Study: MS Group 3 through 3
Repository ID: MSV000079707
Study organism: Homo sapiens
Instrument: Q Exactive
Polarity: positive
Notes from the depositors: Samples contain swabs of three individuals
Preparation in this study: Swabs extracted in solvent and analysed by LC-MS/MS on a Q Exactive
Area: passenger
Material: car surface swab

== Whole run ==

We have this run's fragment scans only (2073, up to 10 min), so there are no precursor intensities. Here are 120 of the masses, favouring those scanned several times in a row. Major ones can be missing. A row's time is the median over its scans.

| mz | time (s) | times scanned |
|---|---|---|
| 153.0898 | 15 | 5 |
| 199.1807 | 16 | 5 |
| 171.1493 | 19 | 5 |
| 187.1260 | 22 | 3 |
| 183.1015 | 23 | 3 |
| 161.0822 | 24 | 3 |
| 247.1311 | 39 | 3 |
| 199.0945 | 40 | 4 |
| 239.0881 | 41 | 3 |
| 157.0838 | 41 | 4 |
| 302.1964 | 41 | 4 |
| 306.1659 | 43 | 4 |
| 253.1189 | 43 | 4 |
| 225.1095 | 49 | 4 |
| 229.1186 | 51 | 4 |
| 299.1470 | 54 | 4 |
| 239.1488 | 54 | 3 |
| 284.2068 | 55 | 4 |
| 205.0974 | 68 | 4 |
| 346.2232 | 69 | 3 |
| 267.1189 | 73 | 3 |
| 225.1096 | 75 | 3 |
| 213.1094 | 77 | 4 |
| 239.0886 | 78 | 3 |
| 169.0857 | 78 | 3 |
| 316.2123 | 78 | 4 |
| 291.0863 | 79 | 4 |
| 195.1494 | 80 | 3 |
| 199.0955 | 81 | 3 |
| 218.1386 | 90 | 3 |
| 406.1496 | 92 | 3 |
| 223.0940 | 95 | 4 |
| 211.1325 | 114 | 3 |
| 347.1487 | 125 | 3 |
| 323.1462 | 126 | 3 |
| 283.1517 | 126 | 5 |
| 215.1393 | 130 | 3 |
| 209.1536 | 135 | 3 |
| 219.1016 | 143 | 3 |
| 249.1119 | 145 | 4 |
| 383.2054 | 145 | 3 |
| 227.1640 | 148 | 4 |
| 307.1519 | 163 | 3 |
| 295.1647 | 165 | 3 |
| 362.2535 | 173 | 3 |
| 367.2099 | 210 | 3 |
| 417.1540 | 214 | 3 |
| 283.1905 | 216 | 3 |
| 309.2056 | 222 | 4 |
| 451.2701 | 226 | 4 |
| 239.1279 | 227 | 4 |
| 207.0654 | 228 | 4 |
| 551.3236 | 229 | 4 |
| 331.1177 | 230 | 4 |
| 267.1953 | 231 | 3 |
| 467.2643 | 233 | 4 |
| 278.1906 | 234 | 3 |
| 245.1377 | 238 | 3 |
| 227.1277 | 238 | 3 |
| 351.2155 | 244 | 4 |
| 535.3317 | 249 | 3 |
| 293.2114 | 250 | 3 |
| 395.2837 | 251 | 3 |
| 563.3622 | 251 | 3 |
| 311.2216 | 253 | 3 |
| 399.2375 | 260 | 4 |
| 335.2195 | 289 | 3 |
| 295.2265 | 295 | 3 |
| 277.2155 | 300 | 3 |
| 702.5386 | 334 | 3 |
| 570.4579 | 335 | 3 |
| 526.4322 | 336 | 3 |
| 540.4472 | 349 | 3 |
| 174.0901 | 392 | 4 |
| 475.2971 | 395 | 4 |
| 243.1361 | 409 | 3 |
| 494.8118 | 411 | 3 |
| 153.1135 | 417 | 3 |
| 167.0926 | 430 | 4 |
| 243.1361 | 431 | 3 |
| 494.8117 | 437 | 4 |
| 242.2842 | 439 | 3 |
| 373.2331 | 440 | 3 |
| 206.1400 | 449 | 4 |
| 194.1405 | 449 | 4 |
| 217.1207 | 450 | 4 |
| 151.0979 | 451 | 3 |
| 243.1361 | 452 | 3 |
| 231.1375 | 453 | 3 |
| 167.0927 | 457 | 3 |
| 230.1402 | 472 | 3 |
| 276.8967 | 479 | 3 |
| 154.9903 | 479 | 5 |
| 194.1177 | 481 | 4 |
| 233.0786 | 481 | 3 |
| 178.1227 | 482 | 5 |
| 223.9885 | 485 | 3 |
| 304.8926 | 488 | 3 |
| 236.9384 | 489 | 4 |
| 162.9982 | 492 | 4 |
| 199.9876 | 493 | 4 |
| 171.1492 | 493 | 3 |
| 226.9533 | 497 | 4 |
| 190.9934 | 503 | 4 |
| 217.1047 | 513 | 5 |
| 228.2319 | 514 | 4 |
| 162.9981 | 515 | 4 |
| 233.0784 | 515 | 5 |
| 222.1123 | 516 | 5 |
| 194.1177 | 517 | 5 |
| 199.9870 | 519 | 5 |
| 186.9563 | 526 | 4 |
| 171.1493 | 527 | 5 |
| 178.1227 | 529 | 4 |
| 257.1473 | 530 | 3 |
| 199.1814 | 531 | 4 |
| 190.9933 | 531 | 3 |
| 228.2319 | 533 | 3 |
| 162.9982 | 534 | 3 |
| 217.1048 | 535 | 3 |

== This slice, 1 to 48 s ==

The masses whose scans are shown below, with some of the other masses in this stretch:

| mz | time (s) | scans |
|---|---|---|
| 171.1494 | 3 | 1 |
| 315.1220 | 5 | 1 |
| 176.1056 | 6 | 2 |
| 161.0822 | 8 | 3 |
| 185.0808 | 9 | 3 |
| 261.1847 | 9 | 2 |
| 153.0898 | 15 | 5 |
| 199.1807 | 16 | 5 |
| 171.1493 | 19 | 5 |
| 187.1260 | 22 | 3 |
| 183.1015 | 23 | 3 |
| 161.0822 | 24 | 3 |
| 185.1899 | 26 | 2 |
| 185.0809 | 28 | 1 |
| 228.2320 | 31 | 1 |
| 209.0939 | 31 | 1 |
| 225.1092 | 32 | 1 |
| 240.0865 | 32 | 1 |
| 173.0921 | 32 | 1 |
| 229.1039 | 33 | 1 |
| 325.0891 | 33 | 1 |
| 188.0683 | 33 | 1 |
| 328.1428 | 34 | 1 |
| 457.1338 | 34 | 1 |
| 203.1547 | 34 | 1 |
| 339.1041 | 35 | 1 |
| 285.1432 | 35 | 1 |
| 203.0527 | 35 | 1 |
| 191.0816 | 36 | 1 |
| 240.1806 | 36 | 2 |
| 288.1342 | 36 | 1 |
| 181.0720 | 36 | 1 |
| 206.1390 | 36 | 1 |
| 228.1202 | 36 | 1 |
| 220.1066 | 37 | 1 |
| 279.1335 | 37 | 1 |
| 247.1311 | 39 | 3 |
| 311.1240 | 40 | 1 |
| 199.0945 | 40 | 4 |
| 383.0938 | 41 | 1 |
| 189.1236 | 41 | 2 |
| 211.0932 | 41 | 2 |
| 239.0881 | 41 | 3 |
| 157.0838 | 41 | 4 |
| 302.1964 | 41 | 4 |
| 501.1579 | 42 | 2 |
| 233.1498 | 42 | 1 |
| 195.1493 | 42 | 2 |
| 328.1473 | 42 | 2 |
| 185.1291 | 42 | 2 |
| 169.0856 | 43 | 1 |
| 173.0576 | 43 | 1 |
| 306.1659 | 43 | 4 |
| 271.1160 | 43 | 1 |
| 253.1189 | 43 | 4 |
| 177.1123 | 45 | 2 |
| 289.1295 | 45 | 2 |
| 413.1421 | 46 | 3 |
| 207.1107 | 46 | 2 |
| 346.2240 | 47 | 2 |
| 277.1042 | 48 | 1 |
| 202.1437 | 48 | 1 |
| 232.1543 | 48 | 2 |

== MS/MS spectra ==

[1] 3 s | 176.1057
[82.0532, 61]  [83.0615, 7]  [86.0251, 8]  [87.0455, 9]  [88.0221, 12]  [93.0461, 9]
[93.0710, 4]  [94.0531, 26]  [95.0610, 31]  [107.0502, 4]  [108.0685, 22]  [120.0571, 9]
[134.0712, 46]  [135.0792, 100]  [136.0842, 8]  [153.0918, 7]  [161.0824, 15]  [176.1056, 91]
Fragments with one fitting formula: 161.0824 C8H9N4+, 134.0712 C7H8N3+.

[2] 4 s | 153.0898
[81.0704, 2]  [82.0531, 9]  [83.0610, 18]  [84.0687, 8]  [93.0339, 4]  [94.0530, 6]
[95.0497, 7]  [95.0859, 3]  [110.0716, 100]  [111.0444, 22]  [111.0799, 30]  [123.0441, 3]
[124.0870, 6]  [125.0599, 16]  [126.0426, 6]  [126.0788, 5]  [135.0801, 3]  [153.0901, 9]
Ion C9H13O2+, likely [M+H]+ of C9H12O2; structure open.

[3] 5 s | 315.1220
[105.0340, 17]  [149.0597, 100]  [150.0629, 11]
[M+H]+ of C18H18O5; probably Diethylene glycol dibenzoate, O=C(OCCOCCOC(=O)c1ccccc1)c1ccccc1 or a near isomer. (p = 0.89).
Assigned peaks: 105.0340 = C7H5O+ | 149.0597 = C9H9O2+ (C9H10O3 lost)
Ranked candidates for C18H18O5 [M+H]+: Diethylene glycol dibenzoate, O=C(OCCOCCOC(=O)c1ccccc1)c1ccccc1 0.42 | something else 0.58

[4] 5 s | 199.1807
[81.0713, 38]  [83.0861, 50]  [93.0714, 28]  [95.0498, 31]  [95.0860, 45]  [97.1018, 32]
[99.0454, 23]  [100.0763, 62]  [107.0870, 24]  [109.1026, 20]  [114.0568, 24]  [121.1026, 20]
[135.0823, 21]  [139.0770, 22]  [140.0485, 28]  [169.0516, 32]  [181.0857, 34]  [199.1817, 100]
Best ion formula, uncertain: C11H23N2O+. The call may need more than this one scan.

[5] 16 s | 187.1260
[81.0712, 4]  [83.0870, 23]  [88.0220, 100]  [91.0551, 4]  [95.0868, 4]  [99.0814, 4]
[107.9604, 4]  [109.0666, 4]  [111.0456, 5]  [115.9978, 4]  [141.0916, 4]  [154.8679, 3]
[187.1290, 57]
Candidate ion formulas, none certain: C9H19N2S+ 0.18.

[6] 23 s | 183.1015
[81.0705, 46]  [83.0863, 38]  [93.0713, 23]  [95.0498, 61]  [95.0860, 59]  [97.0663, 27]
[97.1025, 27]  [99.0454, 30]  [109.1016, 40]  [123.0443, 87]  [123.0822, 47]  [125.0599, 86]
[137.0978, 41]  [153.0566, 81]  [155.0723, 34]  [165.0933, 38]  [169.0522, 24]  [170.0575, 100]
Best ion formula, uncertain: C10H15O3+. The call may need more than this one scan.

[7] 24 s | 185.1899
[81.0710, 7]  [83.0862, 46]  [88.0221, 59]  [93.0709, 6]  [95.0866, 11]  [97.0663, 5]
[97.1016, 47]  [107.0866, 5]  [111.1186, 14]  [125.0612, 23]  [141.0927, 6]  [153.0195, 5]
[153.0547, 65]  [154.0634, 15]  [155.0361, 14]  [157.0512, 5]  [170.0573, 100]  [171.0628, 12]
Ion C12H25O+, likely [M+H]+ of C12H24O; structure open. Some main peaks are unassigned, so the spectrum may be mixed.

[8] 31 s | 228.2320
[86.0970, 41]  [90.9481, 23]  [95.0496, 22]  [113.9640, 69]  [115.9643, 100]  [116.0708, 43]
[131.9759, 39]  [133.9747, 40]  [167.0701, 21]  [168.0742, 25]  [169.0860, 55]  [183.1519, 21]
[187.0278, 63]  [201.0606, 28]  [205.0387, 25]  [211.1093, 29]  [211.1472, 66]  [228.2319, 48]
Best ion formula, uncertain: C14H30NO+. A better scan would help confirm this. Some main peaks are unassigned, so the spectrum may be mixed.

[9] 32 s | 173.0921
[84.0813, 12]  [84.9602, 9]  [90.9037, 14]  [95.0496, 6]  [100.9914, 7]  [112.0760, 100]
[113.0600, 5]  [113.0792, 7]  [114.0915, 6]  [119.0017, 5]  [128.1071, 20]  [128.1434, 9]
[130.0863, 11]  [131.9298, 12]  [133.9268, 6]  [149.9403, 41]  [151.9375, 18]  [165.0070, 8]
Best ion formula, uncertain: C7H13N2O3+. The call may need more than this one scan. (p = 0.65).
Assigned peaks: 84.0813 = C5H10N+ (C2H3NO3 lost) | 95.0496 = C6H7O+ (CH6N2O2 lost) | 112.0760 = C6H10NO+ (CH3NO2 lost) | 113.0600 = C6H9O2+ (CH4N2O lost) | 114.0915 = C6H12NO+ (CHNO2 lost) | 130.0863 = C6H12NO2+ (HNCO lost)

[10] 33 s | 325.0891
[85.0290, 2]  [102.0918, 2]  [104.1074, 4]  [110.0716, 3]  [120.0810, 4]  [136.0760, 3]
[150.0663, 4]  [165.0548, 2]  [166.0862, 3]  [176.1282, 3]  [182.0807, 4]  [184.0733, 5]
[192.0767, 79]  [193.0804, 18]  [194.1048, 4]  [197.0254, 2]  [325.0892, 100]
Best ion formula, uncertain: C13H18NaO8+. A better scan would help confirm this. (p = 0.84)

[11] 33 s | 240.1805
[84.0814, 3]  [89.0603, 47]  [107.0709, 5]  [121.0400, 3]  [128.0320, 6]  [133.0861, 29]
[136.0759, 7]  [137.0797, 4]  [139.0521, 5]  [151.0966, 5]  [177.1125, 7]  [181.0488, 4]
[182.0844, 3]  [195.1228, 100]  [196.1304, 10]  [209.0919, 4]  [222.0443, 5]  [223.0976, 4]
Likely 3,6,9,12-Tetraoxatetradecan-1-ol, CCOCCOCCOCCOCCO (C10H22O5, [M+NH4]+). (p = 0.71). Class: Organooxygen compounds.
Assigned peaks: 89.0603 = C4H9O2+ | 107.0709 = C4H11O3+ (C6H15NO2 lost) | 151.0966 = C6H15O4+ (C4H11NO lost) | 177.1125 = C8H17O4+ | 195.1228 = C8H19O5+ (C2H7N lost)
Ranked candidates for C10H22O5 [M+NH4]+: 3,6,9,12-Tetraoxatetradecan-1-ol, CCOCCOCCOCCOCCO 0.71 | something else 0.29

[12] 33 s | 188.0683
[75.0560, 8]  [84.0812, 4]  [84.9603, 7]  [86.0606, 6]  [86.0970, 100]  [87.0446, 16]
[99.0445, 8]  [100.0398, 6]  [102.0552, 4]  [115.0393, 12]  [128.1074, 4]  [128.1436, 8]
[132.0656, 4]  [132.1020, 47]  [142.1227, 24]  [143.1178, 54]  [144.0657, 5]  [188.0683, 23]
The ion is C9H11NNaO2+. Another ion of the same compound would help confirm this. Some main peaks are unassigned, so the spectrum may be mixed.

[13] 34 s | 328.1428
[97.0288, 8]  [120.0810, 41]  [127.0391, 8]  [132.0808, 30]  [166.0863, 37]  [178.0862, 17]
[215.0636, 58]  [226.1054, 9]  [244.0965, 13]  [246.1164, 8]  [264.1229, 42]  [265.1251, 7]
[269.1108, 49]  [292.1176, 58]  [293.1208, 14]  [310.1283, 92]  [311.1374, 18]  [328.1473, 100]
Fragments with one fitting formula: 132.0808 C9H10N+, 127.0391 C6H7O3+, 120.0810 C8H10N+, 97.0288 C5H5O2+.

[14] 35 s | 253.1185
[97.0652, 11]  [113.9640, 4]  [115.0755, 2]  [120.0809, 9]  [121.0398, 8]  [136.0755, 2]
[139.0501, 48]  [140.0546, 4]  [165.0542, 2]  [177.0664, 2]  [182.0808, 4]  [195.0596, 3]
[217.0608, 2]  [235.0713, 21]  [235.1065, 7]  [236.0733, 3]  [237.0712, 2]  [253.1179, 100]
Ion C12H17N2O4+, likely [M+H]+ of C12H16N2O4; structure open. A better scan would help confirm this. (p = 0.92).
Assigned peaks: 97.0652 = C6H9O+ (C6H8N2O3 lost) | 115.0755 = C6H11O2+ (C6H6N2O2 lost) | 120.0809 = C8H10N+ (C4H7NO4 lost) | 121.0398 = C6H5N2O+ (C6H12O3 lost) | 136.0755 = C8H10NO+ (C4H7NO3 lost) | 139.0501 = C6H7N2O2+ (C6H10O2 lost) | 165.0542 = C9H9O3+ (C3H8N2O lost) | 177.0664 = C9H9N2O2+ (C3H8O2 lost) | 182.0808 = C9H12NO3+ (C3H5NO lost) | 253.1179 = C12H17N2O4+ precursor

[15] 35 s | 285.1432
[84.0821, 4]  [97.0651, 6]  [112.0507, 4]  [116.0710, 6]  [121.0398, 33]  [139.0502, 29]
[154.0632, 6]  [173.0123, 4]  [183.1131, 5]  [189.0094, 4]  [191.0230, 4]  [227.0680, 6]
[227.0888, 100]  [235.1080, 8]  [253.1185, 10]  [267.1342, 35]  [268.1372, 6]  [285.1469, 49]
Losses from the precursor: H2O to 267.1342. Fragments with one fitting formula: 139.0502 C6H7N2O2+, 116.0710 C5H10NO2+, 97.0651 C6H9O+.

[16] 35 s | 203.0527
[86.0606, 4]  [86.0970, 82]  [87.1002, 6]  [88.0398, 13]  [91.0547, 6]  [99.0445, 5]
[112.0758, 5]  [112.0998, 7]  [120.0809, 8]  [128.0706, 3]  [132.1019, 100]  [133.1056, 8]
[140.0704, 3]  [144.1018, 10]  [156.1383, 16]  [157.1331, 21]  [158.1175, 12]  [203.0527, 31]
Best ion formula, uncertain: C7H8N4NaO2+. Another ion of the same compound would help confirm this. Some main peaks are unassigned, so the spectrum may be mixed.

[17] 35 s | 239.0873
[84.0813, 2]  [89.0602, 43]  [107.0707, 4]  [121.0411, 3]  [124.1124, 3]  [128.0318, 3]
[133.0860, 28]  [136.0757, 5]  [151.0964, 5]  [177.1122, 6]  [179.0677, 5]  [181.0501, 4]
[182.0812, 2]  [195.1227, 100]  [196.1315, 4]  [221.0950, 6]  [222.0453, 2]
Fragments with one fitting formula: 133.0860 C6H13O3+.

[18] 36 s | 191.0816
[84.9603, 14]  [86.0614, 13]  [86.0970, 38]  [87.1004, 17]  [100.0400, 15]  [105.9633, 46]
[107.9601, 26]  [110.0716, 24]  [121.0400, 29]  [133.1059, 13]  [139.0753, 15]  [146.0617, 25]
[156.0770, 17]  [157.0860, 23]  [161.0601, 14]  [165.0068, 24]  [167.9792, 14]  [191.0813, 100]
Best ion formula, uncertain: C10H11N2O2+. The call may need more than this one scan. Some main peaks are unassigned, so the spectrum may be mixed.

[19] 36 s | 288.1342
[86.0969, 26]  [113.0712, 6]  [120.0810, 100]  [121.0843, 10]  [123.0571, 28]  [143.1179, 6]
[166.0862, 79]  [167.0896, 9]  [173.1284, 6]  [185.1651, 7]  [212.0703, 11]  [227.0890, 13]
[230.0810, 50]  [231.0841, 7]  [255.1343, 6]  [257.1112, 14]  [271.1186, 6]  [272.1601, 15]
Best ion formula, uncertain: C15H18N3O3+. The call may need more than this one scan. (p = 0.62).
Assigned peaks: 86.0969 = C5H12N+ | 113.0712 = C5H9N2O+ (C10H9NO2 lost) | 120.0810 = C8H10N+ (C7H8N2O3 lost) | 166.0862 = C9H12NO2+ (C6H6N2O lost) | 212.0703 = C13H10NO2+ (C2H8N2O lost) | 230.0810 = C13H12NO3+ (C2H6N2 lost)

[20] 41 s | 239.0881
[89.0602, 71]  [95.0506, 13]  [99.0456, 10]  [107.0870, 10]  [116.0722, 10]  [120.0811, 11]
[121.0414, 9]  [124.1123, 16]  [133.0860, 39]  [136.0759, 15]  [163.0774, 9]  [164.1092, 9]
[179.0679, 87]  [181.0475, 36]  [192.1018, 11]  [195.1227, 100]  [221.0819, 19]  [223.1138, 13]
Losses from the precursor: C2H4O2 to 179.0679. Fragments with one fitting formula: 133.0860 C6H13O3+, 89.0602 C4H9O2+.

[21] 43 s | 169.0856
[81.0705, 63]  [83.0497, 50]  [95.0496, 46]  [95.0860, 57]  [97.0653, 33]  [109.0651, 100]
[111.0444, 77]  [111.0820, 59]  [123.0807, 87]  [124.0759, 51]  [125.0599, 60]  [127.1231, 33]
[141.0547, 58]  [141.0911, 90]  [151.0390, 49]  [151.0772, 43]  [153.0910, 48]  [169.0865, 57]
Losses from the precursor: CO to 141.0911, C2H4 to 141.0547, C2H4O2 to 109.0651, C2H2O3 to 95.0860. Fragments with one fitting formula: 141.0911 C8H13O2+, 141.0547 C7H9O3+, 125.0599 C7H9O2+, 124.0759 C7H10NO+, 111.0444 C6H7O2+, 109.0651 C7H9O+, 97.0653 C6H9O+, 95.0860 C7H11+, 95.0496 C6H7O+, 83.0497 C5H7O+, 81.0705 C6H9+.

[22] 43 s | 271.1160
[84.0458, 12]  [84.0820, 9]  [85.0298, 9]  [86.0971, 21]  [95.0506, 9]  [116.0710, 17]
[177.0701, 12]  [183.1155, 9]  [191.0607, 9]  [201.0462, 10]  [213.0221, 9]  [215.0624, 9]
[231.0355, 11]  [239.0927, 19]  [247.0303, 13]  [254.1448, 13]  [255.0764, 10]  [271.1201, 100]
Fragments with one fitting formula: 116.0710 C5H10NO2+, 86.0971 C5H12N+.

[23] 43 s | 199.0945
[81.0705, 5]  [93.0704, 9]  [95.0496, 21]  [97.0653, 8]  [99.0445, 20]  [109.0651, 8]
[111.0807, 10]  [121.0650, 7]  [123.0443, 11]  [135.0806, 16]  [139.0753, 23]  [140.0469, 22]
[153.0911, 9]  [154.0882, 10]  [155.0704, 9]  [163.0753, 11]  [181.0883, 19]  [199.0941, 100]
Fragments with one fitting formula: 155.0704 C8H11O3+, 123.0443 C7H7O2+.

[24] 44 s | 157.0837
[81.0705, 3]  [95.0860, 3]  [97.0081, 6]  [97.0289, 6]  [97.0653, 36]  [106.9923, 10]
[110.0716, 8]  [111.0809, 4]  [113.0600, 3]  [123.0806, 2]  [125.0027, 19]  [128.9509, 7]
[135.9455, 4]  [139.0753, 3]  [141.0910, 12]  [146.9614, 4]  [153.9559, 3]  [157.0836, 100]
Best ion formula, uncertain: C6H14NaO3+. The call may need more than this one scan.

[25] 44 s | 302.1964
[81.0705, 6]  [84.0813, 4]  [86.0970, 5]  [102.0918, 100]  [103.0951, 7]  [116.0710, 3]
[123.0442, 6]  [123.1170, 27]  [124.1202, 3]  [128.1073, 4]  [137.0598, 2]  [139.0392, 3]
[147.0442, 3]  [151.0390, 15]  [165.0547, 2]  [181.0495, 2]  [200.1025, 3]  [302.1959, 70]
Likely CC1(C)CC(OC(=O)CCC(=O)O)CC(C)(C)N1CCO (C15H27NO5, [M+H]+). (p = 0.71).
Assigned peaks: 81.0705 = C6H9+ | 84.0813 = C5H10N+ tetrahydropyridinium (piperidine type) | 86.0970 = C5H12N+ | 102.0918 = C5H12NO+ | 123.0442 = C7H7O2+ | 123.1170 = C9H15+ (C6H13NO5 lost) | 151.0390 = C8H7O3+ | 302.1959 = C15H28NO5+ precursor
Ranked candidates for C15H27NO5 [M+H]+: CC1(C)CC(OC(=O)CCC(=O)O)CC(C)(C)N1CCO 0.71 | something else 0.29

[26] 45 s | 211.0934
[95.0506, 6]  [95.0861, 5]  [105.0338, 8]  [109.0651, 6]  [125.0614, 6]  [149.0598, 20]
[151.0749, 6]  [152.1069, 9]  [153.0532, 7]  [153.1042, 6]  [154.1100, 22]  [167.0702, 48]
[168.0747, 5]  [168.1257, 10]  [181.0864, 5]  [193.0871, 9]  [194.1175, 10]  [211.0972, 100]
Fragments with one fitting formula: 95.0861 C7H11+.

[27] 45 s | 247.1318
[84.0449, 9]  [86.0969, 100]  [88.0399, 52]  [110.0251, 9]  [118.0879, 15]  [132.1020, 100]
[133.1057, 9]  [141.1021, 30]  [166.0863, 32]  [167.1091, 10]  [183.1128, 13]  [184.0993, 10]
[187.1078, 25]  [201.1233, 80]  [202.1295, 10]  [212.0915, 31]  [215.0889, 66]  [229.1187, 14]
Fragments with one fitting formula: 86.0969 C5H12N+, 84.0449 C4H6NO+.

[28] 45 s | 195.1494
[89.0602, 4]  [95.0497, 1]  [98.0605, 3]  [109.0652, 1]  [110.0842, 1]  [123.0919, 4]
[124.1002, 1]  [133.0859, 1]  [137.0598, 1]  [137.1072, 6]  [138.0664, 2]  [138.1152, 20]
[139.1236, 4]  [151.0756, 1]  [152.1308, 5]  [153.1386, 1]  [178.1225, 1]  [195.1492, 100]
The ion is C11H19N2O+. A better scan would help confirm this. (p = 0.95).
Assigned peaks: 95.0497 = C6H7O+ (C5H12N2 lost) | 98.0605 = C5H8NO+ (C6H11N lost) | 109.0652 = C7H9O+ (C4H10N2 lost) | 137.1072 = C8H13N2+ (C3H6O lost) | 139.1236 = C8H15N2+ (C3H4O lost) | 153.1386 = C9H17N2+ (C2H2O lost) | 178.1225 = C11H16NO+ (NH3 lost) | 195.1492 = C11H19N2O+ precursor

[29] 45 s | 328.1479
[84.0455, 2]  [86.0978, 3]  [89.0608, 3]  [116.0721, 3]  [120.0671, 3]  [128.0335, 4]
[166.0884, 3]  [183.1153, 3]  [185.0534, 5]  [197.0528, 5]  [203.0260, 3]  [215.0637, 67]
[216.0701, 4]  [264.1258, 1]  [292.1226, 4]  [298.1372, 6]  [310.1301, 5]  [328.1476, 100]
Best ion formula, uncertain: C12H23N3NaO6+. (p = 0.51).
Assigned peaks: 128.0335 = C5H6NO3+ | 185.0534 = C5H10N2NaO4+ (C7H13NO2 lost) | 197.0528 = C6H10N2NaO4+ (C6H13NO2 lost) | 215.0637 = C6H12N2NaO5+ (C6H11NO lost) | 298.1372 = C11H21N3NaO5+ (CH2O lost) | 328.1476 = C12H23N3NaO6+ precursor

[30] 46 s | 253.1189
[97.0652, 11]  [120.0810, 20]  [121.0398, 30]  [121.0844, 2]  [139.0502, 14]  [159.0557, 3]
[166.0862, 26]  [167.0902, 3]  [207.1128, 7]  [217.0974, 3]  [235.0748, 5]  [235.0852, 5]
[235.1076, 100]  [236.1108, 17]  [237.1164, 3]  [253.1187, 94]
Ion C12H17N2O4+, likely [M+H]+ of C12H16N2O4; structure open. (p = 0.78).
Assigned peaks: 97.0652 = C6H9O+ (C6H8N2O3 lost) | 120.0810 = C8H10N+ (C4H7NO4 lost) | 121.0398 = C6H5N2O+ (C6H12O3 lost) | 139.0502 = C6H7N2O2+ (C6H10O2 lost) | 166.0862 = C9H12NO2+ (C3H5NO2 lost) | 207.1128 = C11H15N2O2+ (CH2O2 lost) | 235.1076 = C12H15N2O3+ (H2O lost) | 253.1187 = C12H17N2O4+ precursor

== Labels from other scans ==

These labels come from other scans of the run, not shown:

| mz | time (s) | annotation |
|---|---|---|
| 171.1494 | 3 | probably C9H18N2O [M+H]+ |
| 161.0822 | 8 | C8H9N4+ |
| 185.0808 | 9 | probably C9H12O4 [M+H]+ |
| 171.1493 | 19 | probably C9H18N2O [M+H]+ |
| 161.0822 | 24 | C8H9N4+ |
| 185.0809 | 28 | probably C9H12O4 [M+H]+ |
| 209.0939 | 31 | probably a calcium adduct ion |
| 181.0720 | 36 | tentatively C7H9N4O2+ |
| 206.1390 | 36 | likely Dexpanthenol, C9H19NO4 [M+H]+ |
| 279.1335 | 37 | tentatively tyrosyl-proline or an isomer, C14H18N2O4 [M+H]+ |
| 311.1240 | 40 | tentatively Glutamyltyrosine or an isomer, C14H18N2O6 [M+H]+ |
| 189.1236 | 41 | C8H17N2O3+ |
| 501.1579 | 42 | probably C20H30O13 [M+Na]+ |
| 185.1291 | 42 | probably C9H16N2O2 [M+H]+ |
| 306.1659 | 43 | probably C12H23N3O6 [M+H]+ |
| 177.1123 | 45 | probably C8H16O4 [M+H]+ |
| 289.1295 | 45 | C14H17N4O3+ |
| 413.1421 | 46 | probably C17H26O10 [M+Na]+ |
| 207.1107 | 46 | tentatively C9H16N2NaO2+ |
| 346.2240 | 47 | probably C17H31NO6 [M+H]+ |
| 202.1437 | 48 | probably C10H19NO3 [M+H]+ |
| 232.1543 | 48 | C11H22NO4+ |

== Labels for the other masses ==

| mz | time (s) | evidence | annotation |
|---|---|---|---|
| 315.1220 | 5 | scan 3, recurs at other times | likely Diethylene glycol dibenzoate or an isomer, C18H18O5 [M+H]+, usually a lab contaminant (perhaps background, or a peak's tail) |
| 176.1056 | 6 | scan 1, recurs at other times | no label (perhaps background, or a peak's tail) |
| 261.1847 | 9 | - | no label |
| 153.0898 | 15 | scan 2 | probably C9H12O2 [M+H]+ |
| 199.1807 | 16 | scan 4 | tentatively C11H23N2O+ |
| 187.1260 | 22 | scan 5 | no label |
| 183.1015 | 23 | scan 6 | tentatively C10H15O3+ |
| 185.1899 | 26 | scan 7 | probably C12H24O [M+H]+ (the spectrum may be mixed) |
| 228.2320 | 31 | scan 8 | tentatively C14H30NO+ (the spectrum may be mixed) |
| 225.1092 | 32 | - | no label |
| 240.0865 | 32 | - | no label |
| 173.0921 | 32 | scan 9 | tentatively C7H13N2O3+ |
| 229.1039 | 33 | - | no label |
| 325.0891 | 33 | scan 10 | tentatively C13H18NaO8+ |
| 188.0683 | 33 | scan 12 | probably C9H11NNaO2+ (the spectrum may be mixed) |
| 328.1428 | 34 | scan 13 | no label |
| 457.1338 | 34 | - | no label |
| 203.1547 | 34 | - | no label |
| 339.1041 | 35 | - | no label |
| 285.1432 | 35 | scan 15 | no label |
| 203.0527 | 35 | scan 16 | tentatively C7H8N4NaO2+ (the spectrum may be mixed) |
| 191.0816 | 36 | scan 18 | tentatively C10H11N2O2+ (the spectrum may be mixed) |
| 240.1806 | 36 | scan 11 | likely 3,6,9,12-Tetraoxatetradecan-1-ol, C10H22O5 [M+NH4]+, usually a lab contaminant |
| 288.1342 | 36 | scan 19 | tentatively C15H18N3O3+ |
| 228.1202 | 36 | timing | probably [M+Na]+ of the molecule that gives 206.1390 (likely Dexpanthenol) |
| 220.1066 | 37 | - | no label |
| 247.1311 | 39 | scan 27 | no label |
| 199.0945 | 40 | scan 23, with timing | probably [M+Na]+ of the molecule that gives 177.1123 (C8H16O4) |
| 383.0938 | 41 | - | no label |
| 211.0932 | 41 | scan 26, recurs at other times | no label (perhaps background, or a peak's tail) |
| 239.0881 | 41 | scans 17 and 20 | no label |
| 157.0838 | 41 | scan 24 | tentatively C6H14NaO3+ |
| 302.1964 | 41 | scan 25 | likely CC1(C)CC(OC(=O)CCC(=O)O)CC(C)(C)N1CCO, C15H27NO5 [M+H]+, usually a lab contaminant |
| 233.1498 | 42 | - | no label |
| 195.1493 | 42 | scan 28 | probably C11H19N2O+ |
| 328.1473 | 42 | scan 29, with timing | probably [M+Na]+ of the molecule that gives 306.1659 (C12H23N3O6) |
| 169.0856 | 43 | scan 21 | no label |
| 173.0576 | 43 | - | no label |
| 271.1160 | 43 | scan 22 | no label |
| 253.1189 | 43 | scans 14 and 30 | probably C12H16N2O4 [M+H]+ |
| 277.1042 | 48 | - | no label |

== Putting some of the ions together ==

- At 36 s, 2 masses probably come from one molecule, likely Dexpanthenol (C9H19NO4): 206.1390 [M+H]+ and 228.1202 [M+Na]+.
- At 43 s, 2 masses probably come from one molecule, C12H23N3O6: 306.1659 [M+H]+ and 328.1473 [M+Na]+.
- At 45 s, 2 masses probably come from one molecule, C8H16O4: 177.1123 [M+H]+ and 199.0945 [M+Na]+.